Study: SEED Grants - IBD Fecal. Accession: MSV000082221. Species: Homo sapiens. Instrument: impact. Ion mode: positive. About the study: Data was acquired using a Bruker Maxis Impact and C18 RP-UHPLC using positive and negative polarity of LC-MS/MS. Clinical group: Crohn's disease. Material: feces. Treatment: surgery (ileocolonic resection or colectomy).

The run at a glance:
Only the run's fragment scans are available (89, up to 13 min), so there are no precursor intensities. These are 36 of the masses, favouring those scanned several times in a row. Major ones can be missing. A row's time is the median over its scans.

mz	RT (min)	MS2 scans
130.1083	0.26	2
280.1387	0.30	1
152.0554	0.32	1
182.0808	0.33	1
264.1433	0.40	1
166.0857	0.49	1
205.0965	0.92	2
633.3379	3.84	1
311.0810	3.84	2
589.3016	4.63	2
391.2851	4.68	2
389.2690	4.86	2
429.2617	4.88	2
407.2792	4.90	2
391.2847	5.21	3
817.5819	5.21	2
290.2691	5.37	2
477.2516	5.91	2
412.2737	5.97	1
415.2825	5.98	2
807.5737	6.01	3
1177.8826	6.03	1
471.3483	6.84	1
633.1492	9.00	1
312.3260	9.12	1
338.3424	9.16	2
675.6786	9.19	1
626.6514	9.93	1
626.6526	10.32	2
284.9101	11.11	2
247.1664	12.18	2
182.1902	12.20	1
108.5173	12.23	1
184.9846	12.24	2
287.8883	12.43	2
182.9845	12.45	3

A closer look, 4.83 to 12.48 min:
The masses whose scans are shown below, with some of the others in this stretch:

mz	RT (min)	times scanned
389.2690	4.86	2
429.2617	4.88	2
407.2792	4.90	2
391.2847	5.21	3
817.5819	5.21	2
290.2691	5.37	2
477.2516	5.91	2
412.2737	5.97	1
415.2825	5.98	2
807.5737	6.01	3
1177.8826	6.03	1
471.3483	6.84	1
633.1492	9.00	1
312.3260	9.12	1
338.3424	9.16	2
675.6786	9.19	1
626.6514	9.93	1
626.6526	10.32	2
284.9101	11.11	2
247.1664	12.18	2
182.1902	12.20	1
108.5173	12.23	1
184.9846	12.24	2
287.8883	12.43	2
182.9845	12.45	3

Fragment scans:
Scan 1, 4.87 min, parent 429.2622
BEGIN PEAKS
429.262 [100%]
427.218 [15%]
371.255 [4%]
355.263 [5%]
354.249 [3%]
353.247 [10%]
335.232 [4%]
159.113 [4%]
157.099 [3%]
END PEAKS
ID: Ion formula C24H38NaO5+; adduct and structure open.

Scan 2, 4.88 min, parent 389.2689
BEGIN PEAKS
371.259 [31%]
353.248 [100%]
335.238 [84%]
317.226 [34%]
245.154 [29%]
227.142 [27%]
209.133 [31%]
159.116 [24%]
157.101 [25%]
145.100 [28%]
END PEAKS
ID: [M+H-H2O]+ of C24H38O5, probably 7-Ketodeoxycholic acid, CC(CCC(=O)O)C1CCC2C3C(=O)CC4CC(O)CCC4(C)C3CC(O)C12C. Confidence 0.74. Likely class: Steroids and steroid derivatives.
Peak assignments: m/z 145.100 C11H13+; m/z 157.101 C12H13+; m/z 159.116 C12H15+; m/z 209.133 C16H17+; m/z 227.142 C16H19O+; m/z 245.154 C16H21O2+; m/z 317.226 C24H29+; m/z 335.238 C24H31O+ (3 H2O lost); m/z 353.248 C24H33O2+ (2 H2O lost); m/z 371.259 C24H35O3+ (H2O lost)
Candidates, with the chance of each: 7-Ketodeoxycholic acid, CC(CCC(=O)O)C1CCC2C3C(=O)CC4CC(O)CCC4(C)C3CC(O)C12C as [M+H-H2O]+: 74%; 9(11),(5beta)-Cholenic acid-3alpha-ol-12-one, CC(CCC(=O)O)C1CCC2C3CCC4CC(O)CCC4(C)C3=CC(=O)C12C as [M+H]+: 4%; none of these: 22%

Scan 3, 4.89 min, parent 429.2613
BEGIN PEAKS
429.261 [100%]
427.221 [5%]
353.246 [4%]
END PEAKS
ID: Ion formula C24H38NaO5+; adduct and structure open. This scan alone may not settle the call.

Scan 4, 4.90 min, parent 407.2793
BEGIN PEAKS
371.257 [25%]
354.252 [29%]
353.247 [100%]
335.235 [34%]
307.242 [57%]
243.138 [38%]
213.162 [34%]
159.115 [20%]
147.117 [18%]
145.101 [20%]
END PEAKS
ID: 3-alpha-7-beta-12-keto, C24H38O5, [M+H]+, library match (level 2). SMILES CC(CCC(=O)O)C1CCC2C3C(O)CC4CC(O)CCC4(C)C3CC(=O)C12C. Class: Lipids and lipid-like molecules / Steroids and steroid derivatives.
Peak assignments: m/z 145.101 C11H13+; m/z 147.117 C11H15+; m/z 213.162 C16H21+; m/z 307.242 C23H31+; m/z 335.235 C24H31O+; m/z 353.247 C24H33O2+ (3 H2O lost); m/z 371.257 C24H35O3+ (2 H2O lost)

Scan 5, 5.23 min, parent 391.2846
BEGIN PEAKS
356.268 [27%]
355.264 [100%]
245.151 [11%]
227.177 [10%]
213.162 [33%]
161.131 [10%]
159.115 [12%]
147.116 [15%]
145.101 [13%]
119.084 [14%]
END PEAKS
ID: Ion C24H39O4+, likely [M+H]+ of C24H38O4; structure open. Confidence 0.76. Likely class: Steroids and steroid derivatives. This scan alone may not settle the call.
Peak assignments: m/z 119.084 C9H11+; m/z 145.101 C11H13+; m/z 147.116 C11H15+; m/z 161.131 C12H17+; m/z 213.162 C16H21+; m/z 355.264 C24H35O2+ (2 H2O lost)
Candidates, with the chance of each: CC(CCC(=O)O)C1CCC2C3CC(=O)C4CC(O)CCC4(C)C3CCC12C as [M+H]+: 14%; 3beta,7beta-Dihydroxychol-5-en-24-oic Acid, CC(CCC(=O)O)C1CCC2C3C(O)C=C4CC(O)CCC4(C)C3CCC12C as [M+H]+: 6%; Muricholic acid, CC(CCC(=O)O)C1CCC2C3C(O)C(O)C4CC(O)CCC4(C)C3CCC12C as [M+H-H2O]+: 4%; 12alpha-hydroxy-3-oxo-5beta-cholan-24-oate, CC(CCC(=O)O)C1CCC2C3CCC4CC(=O)CCC4(C)C3CC(O)C12C as [M+H]+: 3%; none of these: 73%

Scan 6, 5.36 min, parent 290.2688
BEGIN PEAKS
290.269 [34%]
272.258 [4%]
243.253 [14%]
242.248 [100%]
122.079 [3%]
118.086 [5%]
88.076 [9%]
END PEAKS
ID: Ion C16H36NO3+, likely [M+H]+ of C16H35NO3; structure open. Confidence 0.81. Likely class: Organonitrogen compounds.
Peak assignments: m/z 88.076 C4H10NO+; m/z 118.086 C5H12NO2+; m/z 242.248 C15H32NO+ (CH4O2 lost); m/z 272.258 C16H34NO2+ (H2O lost); m/z 290.269 precursor
Candidates for C16H35NO3 [M+H]+, with the chance of each: N,N-bis(2-hydroxyethyl)dodecan-1-amine oxide, CCCCCCCCCCCC[N+]([O-])(CCO)CCO: 46%; none of these: 54%

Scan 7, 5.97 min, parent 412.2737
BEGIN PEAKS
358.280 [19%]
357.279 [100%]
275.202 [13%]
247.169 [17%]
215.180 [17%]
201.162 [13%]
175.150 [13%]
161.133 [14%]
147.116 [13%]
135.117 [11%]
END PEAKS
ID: Low-mass fragments fit 161.133 C12H17+, 147.116 C11H15+, 135.117 C10H15+. No formula scored well. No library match.

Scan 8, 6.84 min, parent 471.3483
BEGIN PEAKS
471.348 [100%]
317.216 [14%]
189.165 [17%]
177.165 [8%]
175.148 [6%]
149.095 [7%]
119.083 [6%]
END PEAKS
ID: Ion formula C30H47O4+; adduct and structure open.

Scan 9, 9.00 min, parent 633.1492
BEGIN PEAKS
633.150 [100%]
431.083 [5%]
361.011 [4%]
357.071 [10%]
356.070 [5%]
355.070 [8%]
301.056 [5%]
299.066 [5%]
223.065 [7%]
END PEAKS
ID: Reads as siloxane background ion. Confidence 0.95.

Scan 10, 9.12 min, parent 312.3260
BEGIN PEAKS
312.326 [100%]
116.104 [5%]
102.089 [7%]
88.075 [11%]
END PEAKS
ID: Ion formula C20H42NO+; adduct and structure open. This scan alone may not settle the call.

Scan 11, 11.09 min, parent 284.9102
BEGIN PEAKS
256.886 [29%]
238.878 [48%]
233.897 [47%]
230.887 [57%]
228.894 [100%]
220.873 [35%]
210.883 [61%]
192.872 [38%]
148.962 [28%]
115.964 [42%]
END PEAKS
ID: Reads as inorganic or metal-containing ion. Confidence 0.80.

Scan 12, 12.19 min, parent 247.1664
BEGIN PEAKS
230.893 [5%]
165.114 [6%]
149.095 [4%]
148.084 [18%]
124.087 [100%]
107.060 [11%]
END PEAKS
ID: Best ion formula, uncertain: C12H19N6+. Confidence 0.74.
Peak assignments: m/z 107.060 C6H7N2+; m/z 124.087 C6H10N3+; m/z 165.114 C8H13N4+ (C4H6N2 lost)

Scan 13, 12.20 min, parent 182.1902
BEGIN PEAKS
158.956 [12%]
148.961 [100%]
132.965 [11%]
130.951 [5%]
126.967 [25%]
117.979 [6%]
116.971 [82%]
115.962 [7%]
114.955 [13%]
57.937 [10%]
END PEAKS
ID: Reads as inorganic or metal-containing ion. Confidence 0.80.

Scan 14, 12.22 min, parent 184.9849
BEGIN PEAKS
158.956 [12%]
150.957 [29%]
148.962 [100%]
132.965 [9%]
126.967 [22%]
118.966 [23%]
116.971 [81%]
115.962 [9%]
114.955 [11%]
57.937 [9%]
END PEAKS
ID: Reads as inorganic or metal-containing ion. Confidence 0.80.

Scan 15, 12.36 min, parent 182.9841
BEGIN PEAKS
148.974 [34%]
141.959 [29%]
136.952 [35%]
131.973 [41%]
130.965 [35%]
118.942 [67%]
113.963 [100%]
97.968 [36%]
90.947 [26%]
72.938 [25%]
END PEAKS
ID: Reads as inorganic or metal-containing ion. Confidence 0.80.

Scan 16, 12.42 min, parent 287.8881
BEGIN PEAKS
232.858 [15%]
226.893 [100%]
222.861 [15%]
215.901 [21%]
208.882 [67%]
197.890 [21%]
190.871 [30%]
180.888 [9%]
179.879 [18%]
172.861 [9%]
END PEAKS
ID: Reads as inorganic or metal-containing ion. Confidence 0.80.

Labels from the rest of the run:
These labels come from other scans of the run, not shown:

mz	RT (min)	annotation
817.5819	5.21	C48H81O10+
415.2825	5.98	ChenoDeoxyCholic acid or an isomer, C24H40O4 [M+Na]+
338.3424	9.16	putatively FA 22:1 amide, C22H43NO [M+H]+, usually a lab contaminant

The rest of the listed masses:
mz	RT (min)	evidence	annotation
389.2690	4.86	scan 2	likely 7-Ketodeoxycholic acid, C24H38O5 [M+H-H2O]+
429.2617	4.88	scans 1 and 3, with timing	probably [M+Na]+ of the molecule that gives 407.2792 (putatively 3-alpha-7-beta-12-keto)
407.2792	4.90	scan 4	putatively 3-alpha-7-beta-12-keto, C24H38O5 [M+H]+
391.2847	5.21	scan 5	probably C24H38O4 [M+H]+
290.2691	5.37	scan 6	probably C16H35NO3 [M+H]+
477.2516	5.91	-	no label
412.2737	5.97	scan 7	no label
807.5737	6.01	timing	probably [2M+Na]+ of the molecule that gives 415.2825 (ChenoDeoxyCholic acid or an isomer)
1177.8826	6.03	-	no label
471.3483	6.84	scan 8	probably C30H47O4+
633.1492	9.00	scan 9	probably a siloxane background ion
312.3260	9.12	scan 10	probably C20H42NO+
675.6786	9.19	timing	probably [2M+H]+ of the molecule that gives 338.3424 (putatively FA 22:1 amide), usually a lab contaminant
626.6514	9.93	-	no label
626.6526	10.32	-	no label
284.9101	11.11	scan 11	probably an inorganic or metal-containing ion
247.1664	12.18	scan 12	tentatively C12H19N6+
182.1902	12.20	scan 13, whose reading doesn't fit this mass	no label
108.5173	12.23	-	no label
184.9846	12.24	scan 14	probably an inorganic or metal-containing ion
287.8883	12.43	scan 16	probably an inorganic or metal-containing ion
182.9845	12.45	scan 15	probably an inorganic or metal-containing ion

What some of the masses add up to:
- At 4.90 min, 2 masses probably come from one molecule, putatively 3-alpha-7-beta-12-keto (C24H38O5): 407.2792 [M+H]+ and 429.2617 [M+Na]+.
- At 5.98 min, 2 masses probably come from one molecule, ChenoDeoxyCholic acid or an isomer (C24H40O4): 415.2825 [M+Na]+ and 807.5737 [2M+Na]+.
- At 9.16 min, 2 masses probably come from one molecule, putatively FA 22:1 amide (C22H43NO), usually a lab contaminant: 338.3424 [M+H]+ and 675.6786 [2M+H]+.